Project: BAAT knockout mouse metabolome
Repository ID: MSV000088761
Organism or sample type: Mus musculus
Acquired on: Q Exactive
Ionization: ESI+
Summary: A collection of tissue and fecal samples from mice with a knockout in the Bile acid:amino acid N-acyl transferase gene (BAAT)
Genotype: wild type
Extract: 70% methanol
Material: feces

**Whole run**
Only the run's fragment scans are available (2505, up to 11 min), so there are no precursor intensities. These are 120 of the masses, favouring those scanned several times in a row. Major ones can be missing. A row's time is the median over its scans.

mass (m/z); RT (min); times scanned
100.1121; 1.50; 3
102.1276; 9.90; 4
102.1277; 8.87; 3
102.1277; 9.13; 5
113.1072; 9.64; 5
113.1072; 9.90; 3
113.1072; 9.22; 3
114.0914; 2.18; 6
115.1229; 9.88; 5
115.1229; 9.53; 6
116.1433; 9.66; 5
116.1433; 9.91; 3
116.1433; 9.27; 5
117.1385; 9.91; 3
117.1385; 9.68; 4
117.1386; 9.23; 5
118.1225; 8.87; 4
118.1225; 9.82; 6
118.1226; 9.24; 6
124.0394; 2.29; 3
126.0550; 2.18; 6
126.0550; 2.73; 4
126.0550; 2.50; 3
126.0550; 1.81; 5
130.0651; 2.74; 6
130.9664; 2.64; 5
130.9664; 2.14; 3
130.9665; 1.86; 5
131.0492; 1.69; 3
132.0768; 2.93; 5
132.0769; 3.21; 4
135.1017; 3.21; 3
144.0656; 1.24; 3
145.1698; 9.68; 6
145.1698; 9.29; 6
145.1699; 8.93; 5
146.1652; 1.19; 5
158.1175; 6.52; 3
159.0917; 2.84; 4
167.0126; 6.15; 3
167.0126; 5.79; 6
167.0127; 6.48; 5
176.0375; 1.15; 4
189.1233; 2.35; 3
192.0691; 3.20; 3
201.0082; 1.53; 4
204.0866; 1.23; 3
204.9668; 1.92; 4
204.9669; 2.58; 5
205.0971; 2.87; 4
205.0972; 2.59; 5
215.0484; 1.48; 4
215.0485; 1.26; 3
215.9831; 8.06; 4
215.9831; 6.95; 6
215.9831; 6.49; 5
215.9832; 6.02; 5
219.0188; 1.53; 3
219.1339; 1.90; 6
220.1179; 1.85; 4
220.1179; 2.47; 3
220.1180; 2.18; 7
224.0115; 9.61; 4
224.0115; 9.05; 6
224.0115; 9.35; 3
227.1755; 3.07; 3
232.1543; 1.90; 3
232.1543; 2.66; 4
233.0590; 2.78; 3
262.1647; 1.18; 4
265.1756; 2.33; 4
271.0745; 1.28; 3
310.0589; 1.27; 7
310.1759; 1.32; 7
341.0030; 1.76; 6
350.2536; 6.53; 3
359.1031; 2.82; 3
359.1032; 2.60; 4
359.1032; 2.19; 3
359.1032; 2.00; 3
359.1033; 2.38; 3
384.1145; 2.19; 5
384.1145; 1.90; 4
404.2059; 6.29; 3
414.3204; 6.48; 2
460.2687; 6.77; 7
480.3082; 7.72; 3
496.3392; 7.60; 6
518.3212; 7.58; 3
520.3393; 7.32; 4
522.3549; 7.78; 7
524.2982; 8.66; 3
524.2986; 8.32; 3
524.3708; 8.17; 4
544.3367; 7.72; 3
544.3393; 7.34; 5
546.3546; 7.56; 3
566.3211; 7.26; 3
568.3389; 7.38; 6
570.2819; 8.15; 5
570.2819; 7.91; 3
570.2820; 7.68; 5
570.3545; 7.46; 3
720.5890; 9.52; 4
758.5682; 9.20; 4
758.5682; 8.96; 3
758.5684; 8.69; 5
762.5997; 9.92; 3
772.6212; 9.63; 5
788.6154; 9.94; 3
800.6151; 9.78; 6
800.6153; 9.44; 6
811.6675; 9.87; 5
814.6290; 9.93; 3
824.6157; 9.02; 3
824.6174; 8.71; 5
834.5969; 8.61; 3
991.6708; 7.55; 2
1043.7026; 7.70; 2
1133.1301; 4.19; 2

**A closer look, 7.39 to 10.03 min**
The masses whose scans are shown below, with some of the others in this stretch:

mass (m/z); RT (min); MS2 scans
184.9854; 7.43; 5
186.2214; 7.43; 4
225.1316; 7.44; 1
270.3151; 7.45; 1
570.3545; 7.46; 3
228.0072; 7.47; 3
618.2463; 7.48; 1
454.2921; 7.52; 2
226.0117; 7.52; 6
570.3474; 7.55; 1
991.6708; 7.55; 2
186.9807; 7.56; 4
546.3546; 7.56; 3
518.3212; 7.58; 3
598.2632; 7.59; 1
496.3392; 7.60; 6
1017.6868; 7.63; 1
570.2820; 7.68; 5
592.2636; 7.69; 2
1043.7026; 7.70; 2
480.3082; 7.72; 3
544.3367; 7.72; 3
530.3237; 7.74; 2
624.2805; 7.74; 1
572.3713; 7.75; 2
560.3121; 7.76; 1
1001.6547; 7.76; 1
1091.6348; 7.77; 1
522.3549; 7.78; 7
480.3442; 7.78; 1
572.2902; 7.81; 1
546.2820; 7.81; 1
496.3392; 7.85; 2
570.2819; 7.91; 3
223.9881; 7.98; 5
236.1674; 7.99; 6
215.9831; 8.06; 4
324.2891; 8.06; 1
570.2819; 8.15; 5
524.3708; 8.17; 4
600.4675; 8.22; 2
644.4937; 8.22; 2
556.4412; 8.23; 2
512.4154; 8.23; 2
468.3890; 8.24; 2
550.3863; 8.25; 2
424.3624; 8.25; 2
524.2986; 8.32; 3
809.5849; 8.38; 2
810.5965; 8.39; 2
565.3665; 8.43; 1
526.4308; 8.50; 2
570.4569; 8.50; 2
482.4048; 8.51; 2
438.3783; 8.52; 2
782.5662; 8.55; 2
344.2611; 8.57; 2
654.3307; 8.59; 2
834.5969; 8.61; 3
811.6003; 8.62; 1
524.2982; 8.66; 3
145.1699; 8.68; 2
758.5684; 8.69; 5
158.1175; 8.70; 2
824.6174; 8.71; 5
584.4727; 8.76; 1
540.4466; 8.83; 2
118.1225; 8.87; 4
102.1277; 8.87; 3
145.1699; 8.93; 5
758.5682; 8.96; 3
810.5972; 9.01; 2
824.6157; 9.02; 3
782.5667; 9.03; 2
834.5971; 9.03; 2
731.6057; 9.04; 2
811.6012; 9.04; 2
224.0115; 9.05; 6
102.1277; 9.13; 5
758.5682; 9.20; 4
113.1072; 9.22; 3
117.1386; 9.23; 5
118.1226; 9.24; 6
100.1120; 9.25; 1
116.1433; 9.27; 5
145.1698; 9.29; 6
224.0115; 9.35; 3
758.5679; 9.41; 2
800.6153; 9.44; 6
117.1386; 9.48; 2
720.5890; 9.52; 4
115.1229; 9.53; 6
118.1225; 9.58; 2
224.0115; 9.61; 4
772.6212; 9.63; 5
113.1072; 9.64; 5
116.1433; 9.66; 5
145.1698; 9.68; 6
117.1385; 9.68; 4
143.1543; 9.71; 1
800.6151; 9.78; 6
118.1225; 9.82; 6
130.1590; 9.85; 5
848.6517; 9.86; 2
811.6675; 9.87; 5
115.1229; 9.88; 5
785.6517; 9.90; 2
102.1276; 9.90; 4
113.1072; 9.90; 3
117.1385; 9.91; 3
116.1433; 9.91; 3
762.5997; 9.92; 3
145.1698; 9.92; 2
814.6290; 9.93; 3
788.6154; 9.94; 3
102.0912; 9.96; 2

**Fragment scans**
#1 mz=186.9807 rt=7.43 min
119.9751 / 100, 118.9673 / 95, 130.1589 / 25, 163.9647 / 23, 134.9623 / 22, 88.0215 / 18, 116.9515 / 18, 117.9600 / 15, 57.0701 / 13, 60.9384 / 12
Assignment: Reads as inorganic or metal-containing ion.

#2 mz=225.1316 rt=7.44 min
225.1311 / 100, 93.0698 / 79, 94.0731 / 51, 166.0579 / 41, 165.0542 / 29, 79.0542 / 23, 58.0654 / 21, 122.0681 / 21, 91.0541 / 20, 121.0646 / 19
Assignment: Losses from the precursor: C3H9N to 166.0579. Low-mass fragments fit 121.0646 C8H9O+, 93.0698 C7H9+, 91.0541 C7H7+, 79.0542 C6H7+, 58.0654 C3H8N+. Often a marker: 91.0541 (benzyl or tropylium); isomers are possible. Formula: undetermined. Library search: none.

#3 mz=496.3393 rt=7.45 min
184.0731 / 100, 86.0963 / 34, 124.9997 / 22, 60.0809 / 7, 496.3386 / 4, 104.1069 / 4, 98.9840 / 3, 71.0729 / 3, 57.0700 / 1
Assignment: Lipid: LPC 16:0 (C24H50NO7P, [M+H]+).
Annotated peaks:
496.3386 precursor
184.0731 C5H15NO4P+
124.9997 C2H6O4P+
86.0963 C5H12N+
60.0809 C3H10N+

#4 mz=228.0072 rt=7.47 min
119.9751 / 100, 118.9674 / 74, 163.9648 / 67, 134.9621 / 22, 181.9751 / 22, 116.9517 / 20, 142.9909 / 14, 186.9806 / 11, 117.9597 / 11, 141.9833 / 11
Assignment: Reads as inorganic or metal-containing ion.

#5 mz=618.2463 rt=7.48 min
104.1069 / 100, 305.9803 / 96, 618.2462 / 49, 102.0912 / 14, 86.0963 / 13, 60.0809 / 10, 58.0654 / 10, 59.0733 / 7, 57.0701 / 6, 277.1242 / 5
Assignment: Low-mass fragments fit 104.1069 C5H14NO+, 102.0912 C5H12NO+, 86.0963 C5H12N+, 60.0809 C3H10N+, 58.0654 C3H8N+, 57.0701 C4H9+. Often a marker: 104.1069 (choline); isomers are possible. Formula: undetermined. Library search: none.

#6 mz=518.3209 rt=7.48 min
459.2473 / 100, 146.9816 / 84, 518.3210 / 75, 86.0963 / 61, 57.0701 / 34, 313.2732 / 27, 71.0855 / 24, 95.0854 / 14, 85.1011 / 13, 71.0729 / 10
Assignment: Elutes with scan 3, and together they fit one molecule, C24H50NO7P, as [M+H]+ there and [M+Na]+ here. Probably LPC 16:0, C24H50NO7P, as [M+Na]+.
Annotated peaks:
518.3210 precursor
459.2473 C21H41NaO7P+ (loss of C3H9N)
313.2732 C19H37O3+
146.9816 C2H5NaO4P+
95.0854 C7H11+
86.0963 C5H12N+
85.1011 C6H13+
71.0855 C5H11+
57.0701 C4H9+

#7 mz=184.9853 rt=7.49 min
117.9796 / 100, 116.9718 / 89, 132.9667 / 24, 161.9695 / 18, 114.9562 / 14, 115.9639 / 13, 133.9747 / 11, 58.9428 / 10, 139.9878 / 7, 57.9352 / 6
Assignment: Reads as inorganic or metal-containing ion.

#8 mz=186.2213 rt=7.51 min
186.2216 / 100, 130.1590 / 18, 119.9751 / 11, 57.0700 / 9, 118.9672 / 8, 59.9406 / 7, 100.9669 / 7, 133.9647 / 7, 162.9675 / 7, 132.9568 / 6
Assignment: Ion formula C12H28N+; adduct and structure open.

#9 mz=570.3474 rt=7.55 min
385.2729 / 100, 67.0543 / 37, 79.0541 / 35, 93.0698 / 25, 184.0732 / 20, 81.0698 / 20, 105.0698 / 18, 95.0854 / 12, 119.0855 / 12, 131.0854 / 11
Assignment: Low-mass fragments fit 131.0854 C10H11+, 119.0855 C9H11+, 105.0698 C8H9+, 95.0854 C7H11+, 93.0698 C7H9+, 81.0698 C6H9+, 79.0541 C6H7+, 67.0543 C5H7+. Formula: undetermined. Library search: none.

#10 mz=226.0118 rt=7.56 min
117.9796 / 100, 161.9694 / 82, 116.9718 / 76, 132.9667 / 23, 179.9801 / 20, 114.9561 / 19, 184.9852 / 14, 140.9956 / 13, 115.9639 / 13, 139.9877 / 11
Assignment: Reads as inorganic or metal-containing ion.

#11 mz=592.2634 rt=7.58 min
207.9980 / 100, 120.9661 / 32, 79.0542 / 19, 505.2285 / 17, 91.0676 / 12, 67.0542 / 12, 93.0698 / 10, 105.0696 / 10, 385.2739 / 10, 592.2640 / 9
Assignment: Probably LPS 22:6, C28H44NO9P, as [M+Na]+.
Annotated peaks:
592.2640 precursor
385.2739 C25H37O3+
207.9980 C3H8NNaO6P+
105.0696 C8H9+
93.0698 C7H9+
79.0542 C6H7+
67.0542 C5H7+

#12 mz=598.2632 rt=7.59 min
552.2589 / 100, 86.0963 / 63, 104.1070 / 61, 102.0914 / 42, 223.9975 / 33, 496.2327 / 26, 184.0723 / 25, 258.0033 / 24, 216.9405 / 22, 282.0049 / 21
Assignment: Losses from the precursor: CH2O2 to 552.2589. Low-mass fragments fit 104.1070 C5H14NO+, 102.0914 C5H12NO+, 86.0963 C5H12N+. Often a marker: 104.1070 (choline); isomers are possible. Formula: undetermined. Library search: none.

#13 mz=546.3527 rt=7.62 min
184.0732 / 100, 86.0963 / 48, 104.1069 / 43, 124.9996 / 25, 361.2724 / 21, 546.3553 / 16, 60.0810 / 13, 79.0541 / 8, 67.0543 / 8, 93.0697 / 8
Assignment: Tentatively the lipid LPC 20:3 (C28H52NO7P, [M+H]+).
Annotated peaks:
546.3553 precursor
361.2724 C23H37O3+
184.0732 C5H15NO4P+
124.9996 C2H6O4P+
104.1069 C5H14NO+
93.0697 C7H9+
86.0963 C5H12N+
79.0541 C6H7+
67.0543 C5H7+
60.0810 C3H10N+

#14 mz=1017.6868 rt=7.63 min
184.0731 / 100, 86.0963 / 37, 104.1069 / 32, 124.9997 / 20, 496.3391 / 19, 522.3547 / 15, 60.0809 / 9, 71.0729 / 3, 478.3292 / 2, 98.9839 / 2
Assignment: Low-mass fragments fit 104.1069 C5H14NO+, 86.0963 C5H12N+, 60.0809 C3H10N+. Often a marker: 104.1069 (choline); isomers are possible. Formula: undetermined. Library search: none.

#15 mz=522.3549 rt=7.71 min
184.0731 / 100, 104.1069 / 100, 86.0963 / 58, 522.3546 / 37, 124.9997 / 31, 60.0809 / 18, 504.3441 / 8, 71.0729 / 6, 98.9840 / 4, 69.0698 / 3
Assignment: LPC 18:1, C26H52NO7P, [M+H]+; lysophosphatidylcholine by its class-specific fragments.
Annotated peaks:
522.3546 precursor
504.3441 C26H51NO6P+ (loss of H2O)
184.0731 C5H15NO4P+
124.9997 C2H6O4P+
104.1069 C5H14NO+
86.0963 C5H12N+
60.0809 C3H10N+

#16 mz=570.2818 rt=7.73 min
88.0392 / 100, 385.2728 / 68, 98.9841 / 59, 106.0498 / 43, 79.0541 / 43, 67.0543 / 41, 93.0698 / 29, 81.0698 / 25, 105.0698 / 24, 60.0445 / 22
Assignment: Comes out with scan 11, and together they fit one molecule, C28H44NO9P, as [M+Na]+ there and [M+H]+ here. Tentatively the lipid LPS 22:6 (C28H44NO9P, [M+H]+).
Annotated peaks:
385.2728 C25H37O3+ (loss of C3H8NO6P)
106.0498 C3H8NO3+
105.0698 C8H9+
98.9841 H4O4P+
93.0698 C7H9+
88.0392 C3H6NO2+
81.0698 C6H9+
79.0541 C6H7+
67.0543 C5H7+
60.0445 C2H6NO+

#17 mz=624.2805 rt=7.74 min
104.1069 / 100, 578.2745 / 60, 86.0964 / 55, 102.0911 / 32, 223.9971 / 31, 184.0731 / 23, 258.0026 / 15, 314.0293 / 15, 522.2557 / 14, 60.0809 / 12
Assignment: Losses from the precursor: CH2O2 to 578.2745. Low-mass fragments fit 104.1069 C5H14NO+, 102.0911 C5H12NO+, 86.0964 C5H12N+, 60.0809 C3H10N+. Often a marker: 104.1069 (choline); isomers are possible. Formula: undetermined. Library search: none.

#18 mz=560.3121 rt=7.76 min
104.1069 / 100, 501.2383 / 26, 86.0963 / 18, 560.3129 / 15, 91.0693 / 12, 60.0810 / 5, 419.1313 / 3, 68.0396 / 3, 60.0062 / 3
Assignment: Elutes with scan 15, and together they fit one molecule, C26H52NO7P, as [M+H]+ there and [M+K]+ here. Probably LPC 18:1, C26H52NO7P, as [M+K]+.
Annotated peaks:
560.3129 precursor
501.2383 C23H43KO7P+ (loss of C3H9N)
104.1069 C5H14NO+
86.0963 C5H12N+
60.0810 C3H10N+

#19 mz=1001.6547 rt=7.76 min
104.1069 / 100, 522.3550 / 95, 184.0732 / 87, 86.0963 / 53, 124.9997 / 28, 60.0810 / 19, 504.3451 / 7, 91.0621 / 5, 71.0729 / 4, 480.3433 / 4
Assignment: Low-mass fragments fit 104.1069 C5H14NO+, 86.0963 C5H12N+, 60.0810 C3H10N+. Often a marker: 104.1069 (choline); isomers are possible. Formula: undetermined. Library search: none.

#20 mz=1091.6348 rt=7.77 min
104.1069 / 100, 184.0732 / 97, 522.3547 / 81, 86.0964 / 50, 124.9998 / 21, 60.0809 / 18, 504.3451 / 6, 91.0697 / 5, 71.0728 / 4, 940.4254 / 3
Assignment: Low-mass fragments fit 104.1069 C5H14NO+, 86.0964 C5H12N+, 60.0809 C3H10N+. Often a marker: 104.1069 (choline); isomers are possible. Formula: undetermined. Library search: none.

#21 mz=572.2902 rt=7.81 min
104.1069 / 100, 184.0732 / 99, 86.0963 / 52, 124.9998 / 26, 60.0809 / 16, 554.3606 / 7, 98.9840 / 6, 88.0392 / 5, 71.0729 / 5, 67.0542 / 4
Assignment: Ion formula probably C28H45NO9P+. What was isolated is the M+2 isotope of that ion.

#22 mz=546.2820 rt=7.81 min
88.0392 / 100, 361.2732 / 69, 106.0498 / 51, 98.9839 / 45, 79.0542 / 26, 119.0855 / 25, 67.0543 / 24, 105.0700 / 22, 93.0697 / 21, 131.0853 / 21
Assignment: Tentatively the lipid LPS 20:4 (C26H44NO9P, [M+H]+).
Annotated peaks:
361.2732 C23H37O3+ (loss of C3H8NO6P)
131.0853 C10H11+
119.0855 C9H11+
106.0498 C3H8NO3+
105.0700 C8H9+
98.9839 H4O4P+
93.0697 C7H9+
88.0392 C3H6NO2+
79.0542 C6H7+
67.0543 C5H7+

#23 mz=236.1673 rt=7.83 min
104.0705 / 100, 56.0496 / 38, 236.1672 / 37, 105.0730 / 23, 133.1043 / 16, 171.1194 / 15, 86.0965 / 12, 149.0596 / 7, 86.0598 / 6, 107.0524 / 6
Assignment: Candidate ion formulas, none certain: C11H26NO2S+ 0.67. Top candidate: [M+H]+ of C11H25NO2S. Under C11H26NO2S+: assigned product ions: 171.1194 C10H19S+, 133.1043 C7H17S+, 107.0524 C4H11OS+, 104.0705 C4H10NO2+, 86.0965 C5H12N+, 86.0598 C4H8NO+, 56.0496 C3H6N+. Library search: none.

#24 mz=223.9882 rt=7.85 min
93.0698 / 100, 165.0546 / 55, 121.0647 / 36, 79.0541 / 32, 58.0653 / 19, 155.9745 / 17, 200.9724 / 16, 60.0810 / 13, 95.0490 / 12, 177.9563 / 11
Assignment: Reads as inorganic or metal-containing ion. This scan alone may not settle the call.

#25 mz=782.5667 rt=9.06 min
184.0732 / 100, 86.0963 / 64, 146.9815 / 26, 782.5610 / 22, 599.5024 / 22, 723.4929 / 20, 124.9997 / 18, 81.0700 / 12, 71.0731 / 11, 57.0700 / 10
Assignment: Ion formula C42H82NNaO8P+; adduct and structure open. Class: Glycerophospholipids.
Annotated peaks:
782.5610 precursor
723.4929 C39H73NaO8P+ (loss of C3H9N)
146.9815 C2H5NaO4P+
86.0963 C5H12N+
81.0700 C6H9+
57.0700 C4H9+

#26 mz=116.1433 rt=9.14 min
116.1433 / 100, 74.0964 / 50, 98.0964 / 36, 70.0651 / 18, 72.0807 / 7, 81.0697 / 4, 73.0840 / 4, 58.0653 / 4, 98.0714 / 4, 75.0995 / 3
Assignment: Ion C7H18N+, likely [M+H]+ of C7H17N; structure open. Class: Organonitrogen compounds.
Possible structures for C7H17N [M+H]+ (probability):
N,N-diethylpropan-2-amine, CCN(CC)C(C)C, p=10%
CCCN(CC)CC, p=6%
something else, p=84%
Annotated peaks:
116.1433 precursor
74.0964 C4H12N+ (loss of C3H6)
72.0807 C4H10N+ (loss of C3H8)
58.0653 C3H8N+ (loss of C4H10)

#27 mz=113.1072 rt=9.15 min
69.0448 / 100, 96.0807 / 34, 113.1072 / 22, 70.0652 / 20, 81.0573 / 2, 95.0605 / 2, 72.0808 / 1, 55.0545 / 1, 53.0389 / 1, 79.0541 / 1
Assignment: Ion C6H13N2+, likely [M+H]+ of C6H12N2; structure open.
Annotated peaks:
113.1072 precursor
96.0807 C6H10N+ (loss of NH3)
70.0652 C4H8N+ (loss of C2H5N)
69.0448 C3H5N2+ (loss of C3H8)

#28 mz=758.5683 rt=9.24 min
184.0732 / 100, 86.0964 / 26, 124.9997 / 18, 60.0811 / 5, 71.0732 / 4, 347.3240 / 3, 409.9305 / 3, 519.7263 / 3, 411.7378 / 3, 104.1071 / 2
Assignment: Lipid: PC 34:2 (C42H80NO8P, [M+H]+).
Annotated peaks:
184.0732 C5H15NO4P+
124.9997 C2H6O4P+
86.0964 C5H12N+
60.0811 C3H10N+

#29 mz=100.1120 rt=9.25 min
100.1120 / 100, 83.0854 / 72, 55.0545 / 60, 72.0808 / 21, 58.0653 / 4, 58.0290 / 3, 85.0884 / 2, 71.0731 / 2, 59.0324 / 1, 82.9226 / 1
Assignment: Ion formula C6H14N+; adduct and structure open. Class: Organonitrogen compounds. May be an in-source fragment.
Annotated peaks:
100.1120 precursor
83.0854 C6H11+ (loss of NH3)
72.0808 C4H10N+ (loss of C2H4)
58.0653 C3H8N+ (loss of C3H6)
55.0545 C4H7+ (loss of C2H7N)

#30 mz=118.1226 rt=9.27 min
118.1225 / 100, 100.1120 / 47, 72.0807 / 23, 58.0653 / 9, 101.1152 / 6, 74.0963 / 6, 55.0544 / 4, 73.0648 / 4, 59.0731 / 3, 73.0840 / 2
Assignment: Ion C6H16NO+, likely [M+H]+ of C6H15NO; structure open.
Possible structures for C6H15NO [M+H]+ (probability):
N,N-Diethylethanolamine, CCN(CC)CCO, p=38%
3-(ethylamino)butan-2-ol, CCNC(C)C(C)O, p=7%
something else, p=55%
Annotated peaks:
118.1225 precursor
100.1120 C6H14N+ (loss of H2O)
74.0963 C4H12N+ (loss of C2H4O)
73.0648 C4H9O+ (loss of C2H7N)
72.0807 C4H10N+ (loss of C2H6O)
58.0653 C3H8N+ (loss of C3H8O)
55.0544 C4H7+

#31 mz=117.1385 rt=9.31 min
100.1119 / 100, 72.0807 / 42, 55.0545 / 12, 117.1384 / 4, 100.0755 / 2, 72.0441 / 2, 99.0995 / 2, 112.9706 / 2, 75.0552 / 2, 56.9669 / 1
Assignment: Ion C6H17N2+, likely [M+H]+ of C6H16N2; structure open. Class: Organonitrogen compounds.
Annotated peaks:
117.1384 precursor
100.1119 C6H14N+ (loss of NH3)
72.0807 C4H10N+ (loss of C2H7N)
55.0545 C4H7+

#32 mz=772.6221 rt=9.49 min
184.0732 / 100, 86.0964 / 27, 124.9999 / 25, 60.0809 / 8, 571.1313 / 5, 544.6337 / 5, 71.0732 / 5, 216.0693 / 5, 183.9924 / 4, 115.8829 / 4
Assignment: Lipid: PC O-36:2 (C44H86NO7P, [M+H]+).
Annotated peaks:
184.0732 C5H15NO4P+
124.9999 C2H6O4P+
86.0964 C5H12N+
60.0809 C3H10N+

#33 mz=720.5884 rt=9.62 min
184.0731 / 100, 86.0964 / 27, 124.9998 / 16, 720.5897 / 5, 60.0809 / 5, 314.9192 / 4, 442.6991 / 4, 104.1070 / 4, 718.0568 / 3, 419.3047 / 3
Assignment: Level 3: PC O-32:0 | C40H82NO7P | [M+H]+.
Annotated peaks:
720.5897 precursor
184.0731 C5H15NO4P+
124.9998 C2H6O4P+
86.0964 C5H12N+
60.0809 C3H10N+

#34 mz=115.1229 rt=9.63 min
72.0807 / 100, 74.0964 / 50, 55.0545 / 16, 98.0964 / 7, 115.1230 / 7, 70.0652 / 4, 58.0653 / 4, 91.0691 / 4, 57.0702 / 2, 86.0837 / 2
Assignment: Ion formula C6H15N2+; adduct and structure open.
Annotated peaks:
115.1230 precursor
98.0964 C6H12N+ (loss of NH3)
74.0964 C4H12N+ (loss of C2H3N)
72.0807 C4H10N+ (loss of C2H5N)
70.0652 C4H8N+ (loss of C2H7N)
58.0653 C3H8N+ (loss of C3H7N)
55.0545 C4H7+ (loss of C2H8N2)

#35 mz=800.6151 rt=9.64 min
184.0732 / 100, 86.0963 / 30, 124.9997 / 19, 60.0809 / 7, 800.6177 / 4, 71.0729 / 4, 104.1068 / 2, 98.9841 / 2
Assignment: Ion formula C45H87NO8P+; adduct and structure open. Class: Glycerophospholipids.
Annotated peaks:
800.6177 precursor
184.0732 C5H15NO4P+
124.9997 C2H6O4P+
86.0963 C5H12N+
60.0809 C3H10N+

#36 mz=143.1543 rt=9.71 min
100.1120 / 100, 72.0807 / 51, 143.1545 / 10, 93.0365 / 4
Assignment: Ion formula C8H19N2+; adduct and structure open.
Annotated peaks:
143.1545 precursor
100.1120 C6H14N+ (loss of C2H5N)
72.0807 C4H10N+ (loss of C4H9N)

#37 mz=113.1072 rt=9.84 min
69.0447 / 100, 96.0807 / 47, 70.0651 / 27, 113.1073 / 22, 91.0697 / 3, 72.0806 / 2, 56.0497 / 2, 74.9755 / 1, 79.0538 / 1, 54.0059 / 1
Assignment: Ion C6H13N2+, likely [M+H]+ of C6H12N2; structure open.
Annotated peaks:
113.1073 precursor
96.0807 C6H10N+ (loss of NH3)
70.0651 C4H8N+ (loss of C2H5N)
69.0447 C3H5N2+ (loss of C3H8)

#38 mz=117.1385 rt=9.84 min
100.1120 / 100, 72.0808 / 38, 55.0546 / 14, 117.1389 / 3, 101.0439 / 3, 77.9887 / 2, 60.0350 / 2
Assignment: Ion C6H17N2+, likely [M+H]+ of C6H16N2; structure open. Class: Organonitrogen compounds.
Annotated peaks:
117.1389 precursor
100.1120 C6H14N+ (loss of NH3)
72.0808 C4H10N+ (loss of C2H7N)
55.0546 C4H7+

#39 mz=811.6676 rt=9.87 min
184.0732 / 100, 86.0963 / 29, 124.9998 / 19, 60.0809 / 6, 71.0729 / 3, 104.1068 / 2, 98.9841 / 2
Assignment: SM 42:3;O2, C47H91N2O6P, [M+H]+; sphingomyelin by its class-specific fragments.
Annotated peaks:
184.0732 C5H15NO4P+
124.9998 C2H6O4P+
86.0963 C5H12N+
60.0809 C3H10N+

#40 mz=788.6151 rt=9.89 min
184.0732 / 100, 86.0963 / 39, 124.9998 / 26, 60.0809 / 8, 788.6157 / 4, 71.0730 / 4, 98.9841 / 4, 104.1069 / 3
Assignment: Level 3: PC 36:1 | C44H86NO8P | [M+H]+.
Annotated peaks:
788.6157 precursor
184.0732 C5H15NO4P+
124.9998 C2H6O4P+
86.0963 C5H12N+
60.0809 C3H10N+

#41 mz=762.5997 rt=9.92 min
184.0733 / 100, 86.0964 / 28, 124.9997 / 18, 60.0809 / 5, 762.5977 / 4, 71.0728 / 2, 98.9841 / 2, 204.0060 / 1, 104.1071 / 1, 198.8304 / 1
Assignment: PC 34:0, C42H84NO8P, [M+H]+; phosphatidylcholine by its class-specific fragments.
Annotated peaks:
762.5977 precursor
184.0733 C5H15NO4P+
124.9997 C2H6O4P+
86.0964 C5H12N+
60.0809 C3H10N+

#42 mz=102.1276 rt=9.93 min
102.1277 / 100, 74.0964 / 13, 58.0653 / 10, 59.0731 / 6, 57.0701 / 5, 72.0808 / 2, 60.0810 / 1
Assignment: Ion formula C6H16N+; adduct and structure open. Class: Organonitrogen compounds.
Annotated peaks:
102.1277 precursor
74.0964 C4H12N+ (loss of C2H4)
72.0808 C4H10N+ (loss of C2H6)
60.0810 C3H10N+ (loss of C3H6)
58.0653 C3H8N+ (loss of C3H8)
57.0701 C4H9+ (loss of C2H7N)

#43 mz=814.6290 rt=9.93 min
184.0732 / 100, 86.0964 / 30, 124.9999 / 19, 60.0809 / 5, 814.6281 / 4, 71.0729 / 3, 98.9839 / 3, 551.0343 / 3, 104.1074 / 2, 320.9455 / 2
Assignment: PC 38:2, C46H88NO8P, [M+H]+; phosphatidylcholine by its class-specific fragments.
Annotated peaks:
814.6281 precursor
184.0732 C5H15NO4P+
124.9999 C2H6O4P+
86.0964 C5H12N+
60.0809 C3H10N+

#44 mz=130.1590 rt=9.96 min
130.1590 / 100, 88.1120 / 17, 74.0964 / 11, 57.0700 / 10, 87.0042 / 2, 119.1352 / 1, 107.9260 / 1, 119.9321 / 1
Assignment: Ion formula C8H20N+; adduct and structure open. Class: Organonitrogen compounds.
Annotated peaks:
130.1590 precursor
88.1120 C5H14N+ (loss of C3H6)
74.0964 C4H12N+ (loss of C4H8)
57.0700 C4H9+ (loss of C4H11N)

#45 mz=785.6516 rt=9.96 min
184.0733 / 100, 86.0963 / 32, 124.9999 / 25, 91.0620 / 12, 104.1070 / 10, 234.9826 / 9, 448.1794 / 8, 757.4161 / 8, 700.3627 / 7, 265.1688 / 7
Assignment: sphingomyelin; SM 40:2;O2; C45H89N2O6P; [M+H]+.
Annotated peaks:
265.1688 C18H21N2+
184.0733 C5H15NO4P+
124.9999 C2H6O4P+
104.1070 C5H14NO+
86.0963 C5H12N+

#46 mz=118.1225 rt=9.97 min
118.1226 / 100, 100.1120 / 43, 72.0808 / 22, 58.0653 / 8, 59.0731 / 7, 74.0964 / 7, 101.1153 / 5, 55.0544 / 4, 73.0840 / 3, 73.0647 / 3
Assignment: Ion C6H16NO+, likely [M+H]+ of C6H15NO; structure open.
Possible structures for C6H15NO [M+H]+ (probability):
N,N-Diethylethanolamine, CCN(CC)CCO, p=38%
3-(ethylamino)butan-2-ol, CCNC(C)C(C)O, p=7%
something else, p=55%
Annotated peaks:
118.1226 precursor
100.1120 C6H14N+ (loss of H2O)
74.0964 C4H12N+ (loss of C2H4O)
73.0647 C4H9O+ (loss of C2H7N)
72.0808 C4H10N+ (loss of C2H6O)
58.0653 C3H8N+ (loss of C3H8O)
55.0544 C4H7+

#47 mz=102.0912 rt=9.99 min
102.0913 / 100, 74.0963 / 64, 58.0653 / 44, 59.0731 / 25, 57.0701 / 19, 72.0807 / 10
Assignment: Ion formula C5H12NO+; adduct and structure open.
Annotated peaks:
102.0913 precursor
74.0963 C4H12N+ (loss of CO)
72.0807 C4H10N+ (loss of CH2O)
58.0653 C3H8N+ (loss of C2H4O)
57.0701 C4H9+ (loss of CH3NO)

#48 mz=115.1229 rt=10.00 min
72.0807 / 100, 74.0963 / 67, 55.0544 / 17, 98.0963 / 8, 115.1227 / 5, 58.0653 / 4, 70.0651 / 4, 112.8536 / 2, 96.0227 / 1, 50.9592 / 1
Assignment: Ion formula C6H15N2+; adduct and structure open.
Annotated peaks:
115.1227 precursor
98.0963 C6H12N+ (loss of NH3)
74.0963 C4H12N+ (loss of C2H3N)
72.0807 C4H10N+ (loss of C2H5N)
58.0653 C3H8N+ (loss of C3H7N)
55.0544 C4H7+ (loss of C2H8N2)

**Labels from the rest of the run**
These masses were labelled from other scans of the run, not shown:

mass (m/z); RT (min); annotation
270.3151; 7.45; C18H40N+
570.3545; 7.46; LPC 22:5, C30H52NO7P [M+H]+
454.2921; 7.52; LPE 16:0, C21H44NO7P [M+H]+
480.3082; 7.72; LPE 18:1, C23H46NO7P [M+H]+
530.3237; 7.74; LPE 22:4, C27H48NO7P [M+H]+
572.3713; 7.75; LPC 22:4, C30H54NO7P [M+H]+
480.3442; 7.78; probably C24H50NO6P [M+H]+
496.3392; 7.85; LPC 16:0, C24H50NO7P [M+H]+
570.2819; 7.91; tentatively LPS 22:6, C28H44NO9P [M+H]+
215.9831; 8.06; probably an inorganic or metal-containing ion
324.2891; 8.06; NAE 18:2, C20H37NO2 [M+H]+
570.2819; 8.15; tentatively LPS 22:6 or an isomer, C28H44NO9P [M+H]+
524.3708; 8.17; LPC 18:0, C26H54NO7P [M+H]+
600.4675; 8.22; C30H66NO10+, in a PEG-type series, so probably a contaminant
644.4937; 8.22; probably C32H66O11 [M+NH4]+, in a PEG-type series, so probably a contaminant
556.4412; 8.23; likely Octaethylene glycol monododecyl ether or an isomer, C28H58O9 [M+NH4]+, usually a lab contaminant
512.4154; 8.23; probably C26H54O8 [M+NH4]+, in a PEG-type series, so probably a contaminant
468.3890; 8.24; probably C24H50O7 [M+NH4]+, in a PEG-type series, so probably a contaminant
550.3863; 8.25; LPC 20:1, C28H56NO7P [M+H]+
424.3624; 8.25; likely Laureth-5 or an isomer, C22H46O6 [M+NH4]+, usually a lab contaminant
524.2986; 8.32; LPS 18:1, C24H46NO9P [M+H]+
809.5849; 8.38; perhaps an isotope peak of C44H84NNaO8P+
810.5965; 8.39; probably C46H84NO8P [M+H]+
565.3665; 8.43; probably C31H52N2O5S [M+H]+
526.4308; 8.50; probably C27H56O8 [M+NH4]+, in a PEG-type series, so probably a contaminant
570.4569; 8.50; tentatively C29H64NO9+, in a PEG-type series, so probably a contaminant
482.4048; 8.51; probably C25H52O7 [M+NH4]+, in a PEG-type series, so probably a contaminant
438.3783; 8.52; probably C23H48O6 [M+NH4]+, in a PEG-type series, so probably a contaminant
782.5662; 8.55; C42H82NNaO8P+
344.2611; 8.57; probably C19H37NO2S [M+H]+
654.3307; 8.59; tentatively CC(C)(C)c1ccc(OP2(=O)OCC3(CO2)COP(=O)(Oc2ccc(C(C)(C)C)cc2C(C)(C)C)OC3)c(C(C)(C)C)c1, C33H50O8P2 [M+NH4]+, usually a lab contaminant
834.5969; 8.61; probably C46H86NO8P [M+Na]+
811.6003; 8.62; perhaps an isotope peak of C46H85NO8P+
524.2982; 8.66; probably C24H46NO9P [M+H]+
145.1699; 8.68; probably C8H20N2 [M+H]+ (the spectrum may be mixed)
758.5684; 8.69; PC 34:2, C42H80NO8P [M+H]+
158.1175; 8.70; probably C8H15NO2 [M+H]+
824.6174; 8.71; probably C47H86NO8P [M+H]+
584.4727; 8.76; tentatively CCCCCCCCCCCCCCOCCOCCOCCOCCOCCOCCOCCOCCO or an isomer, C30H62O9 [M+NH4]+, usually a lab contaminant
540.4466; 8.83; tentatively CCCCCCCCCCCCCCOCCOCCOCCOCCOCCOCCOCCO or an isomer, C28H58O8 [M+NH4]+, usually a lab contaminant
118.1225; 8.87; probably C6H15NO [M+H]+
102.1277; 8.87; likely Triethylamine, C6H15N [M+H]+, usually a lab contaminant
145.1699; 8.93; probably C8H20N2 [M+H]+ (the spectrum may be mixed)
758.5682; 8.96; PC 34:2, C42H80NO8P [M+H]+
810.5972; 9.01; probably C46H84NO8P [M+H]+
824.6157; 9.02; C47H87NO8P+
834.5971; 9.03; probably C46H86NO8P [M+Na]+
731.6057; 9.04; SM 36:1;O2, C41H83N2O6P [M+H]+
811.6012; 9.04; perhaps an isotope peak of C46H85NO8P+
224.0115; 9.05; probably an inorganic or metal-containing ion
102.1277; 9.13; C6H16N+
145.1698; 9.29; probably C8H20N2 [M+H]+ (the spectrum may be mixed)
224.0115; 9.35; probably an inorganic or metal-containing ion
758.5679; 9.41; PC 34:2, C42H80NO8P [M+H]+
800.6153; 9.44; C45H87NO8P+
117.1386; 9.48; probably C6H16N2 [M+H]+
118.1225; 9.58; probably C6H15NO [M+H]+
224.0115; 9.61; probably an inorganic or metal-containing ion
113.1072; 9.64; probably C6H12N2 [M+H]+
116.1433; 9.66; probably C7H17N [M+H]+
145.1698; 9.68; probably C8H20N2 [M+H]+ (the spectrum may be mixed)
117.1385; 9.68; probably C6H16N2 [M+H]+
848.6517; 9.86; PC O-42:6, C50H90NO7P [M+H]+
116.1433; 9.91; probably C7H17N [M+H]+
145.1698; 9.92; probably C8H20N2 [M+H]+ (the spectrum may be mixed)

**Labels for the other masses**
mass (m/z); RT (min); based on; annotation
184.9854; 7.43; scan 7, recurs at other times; probably an inorganic or metal-containing ion (perhaps background, or a peak's tail)
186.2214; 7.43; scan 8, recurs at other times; probably C12H28N+ (perhaps background, or a peak's tail)
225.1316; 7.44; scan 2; unknown
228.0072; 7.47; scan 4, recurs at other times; probably an inorganic or metal-containing ion (perhaps background, or a peak's tail)
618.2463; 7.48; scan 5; unknown
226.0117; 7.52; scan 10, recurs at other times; probably an inorganic or metal-containing ion (perhaps background, or a peak's tail)
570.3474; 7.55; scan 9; unknown
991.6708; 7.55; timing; probably [2M+H]+ of the molecule that gives 496.3392 (LPC 16:0)
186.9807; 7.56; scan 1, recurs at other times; probably an inorganic or metal-containing ion (perhaps background, or a peak's tail)
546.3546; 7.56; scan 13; tentatively LPC 20:3, C28H52NO7P [M+H]+
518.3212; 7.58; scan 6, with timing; probably [M+Na]+ of the molecule that gives 496.3392 (LPC 16:0)
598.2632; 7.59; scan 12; unknown
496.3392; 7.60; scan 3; LPC 16:0, C24H50NO7P [M+H]+
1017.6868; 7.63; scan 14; unknown
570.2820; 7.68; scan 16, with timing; probably [M+H]+ of the molecule that gives 592.2636 (likely LPS 22:6)
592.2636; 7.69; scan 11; likely LPS 22:6, C28H44NO9P [M+Na]+
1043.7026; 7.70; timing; probably [2M+H]+ of the molecule that gives 522.3549 (LPC 18:1)
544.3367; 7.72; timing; probably [M+Na]+ of the molecule that gives 522.3549 (LPC 18:1)
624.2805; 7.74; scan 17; unknown
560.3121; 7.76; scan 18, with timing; probably [M+K]+ of the molecule that gives 522.3549 (LPC 18:1)
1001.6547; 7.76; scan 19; unknown
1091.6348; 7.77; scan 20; unknown
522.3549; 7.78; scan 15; LPC 18:1, C26H52NO7P [M+H]+
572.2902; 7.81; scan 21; perhaps an isotope peak of C28H45NO9P+
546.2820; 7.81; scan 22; tentatively LPS 20:4, C26H44NO9P [M+H]+
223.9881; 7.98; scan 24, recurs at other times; probably an inorganic or metal-containing ion (perhaps background, or a peak's tail)
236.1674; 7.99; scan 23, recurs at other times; unknown (perhaps background, or a peak's tail)
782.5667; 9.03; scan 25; C42H82NNaO8P+
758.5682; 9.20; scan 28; PC 34:2, C42H80NO8P [M+H]+
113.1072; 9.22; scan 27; probably C6H12N2 [M+H]+
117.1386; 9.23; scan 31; probably C6H16N2 [M+H]+
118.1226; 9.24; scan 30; probably C6H15NO [M+H]+
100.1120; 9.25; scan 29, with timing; probably [M+H-NH3]+ of the molecule that gives 117.1386 (C6H16N2)
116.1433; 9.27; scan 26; probably C7H17N [M+H]+
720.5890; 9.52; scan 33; PC O-32:0, C40H82NO7P [M+H]+
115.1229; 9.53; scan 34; C6H15N2+
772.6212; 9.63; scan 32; PC O-36:2, C44H86NO7P [M+H]+
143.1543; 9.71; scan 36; C8H19N2+
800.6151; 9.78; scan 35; C45H87NO8P+
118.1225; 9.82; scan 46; probably C6H15NO [M+H]+
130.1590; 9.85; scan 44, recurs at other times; C8H20N+ (perhaps background, or a peak's tail)
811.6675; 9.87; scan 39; SM 42:3;O2, C47H91N2O6P [M+H]+
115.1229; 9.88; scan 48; C6H15N2+
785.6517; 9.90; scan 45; SM 40:2;O2, C45H89N2O6P [M+H]+
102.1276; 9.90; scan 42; C6H16N+
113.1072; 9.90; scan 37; probably C6H12N2 [M+H]+
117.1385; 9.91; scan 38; probably C6H16N2 [M+H]+
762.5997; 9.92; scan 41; PC 34:0, C42H84NO8P [M+H]+
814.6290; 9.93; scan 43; PC 38:2, C46H88NO8P [M+H]+
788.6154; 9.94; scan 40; PC 36:1, C44H86NO8P [M+H]+
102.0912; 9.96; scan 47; C5H12NO+

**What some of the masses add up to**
- At 7.60 min, 3 masses probably come from one molecule, LPC 16:0 (C24H50NO7P): 496.3392 [M+H]+, 518.3212 [M+Na]+ and 991.6708 [2M+H]+.
- At 7.69 min, 2 masses probably come from one molecule, likely LPS 22:6 (C28H44NO9P): 592.2636 [M+Na]+ and 570.2820 [M+H]+.
- At 7.78 min, 4 masses probably come from one molecule, LPC 18:1 (C26H52NO7P): 522.3549 [M+H]+, 544.3367 [M+Na]+, 560.3121 [M+K]+ and 1043.7026 [2M+H]+.
- At 9.23 min, 2 masses probably come from one molecule, C6H16N2: 117.1386 [M+H]+ and 100.1120 [M+H-NH3]+.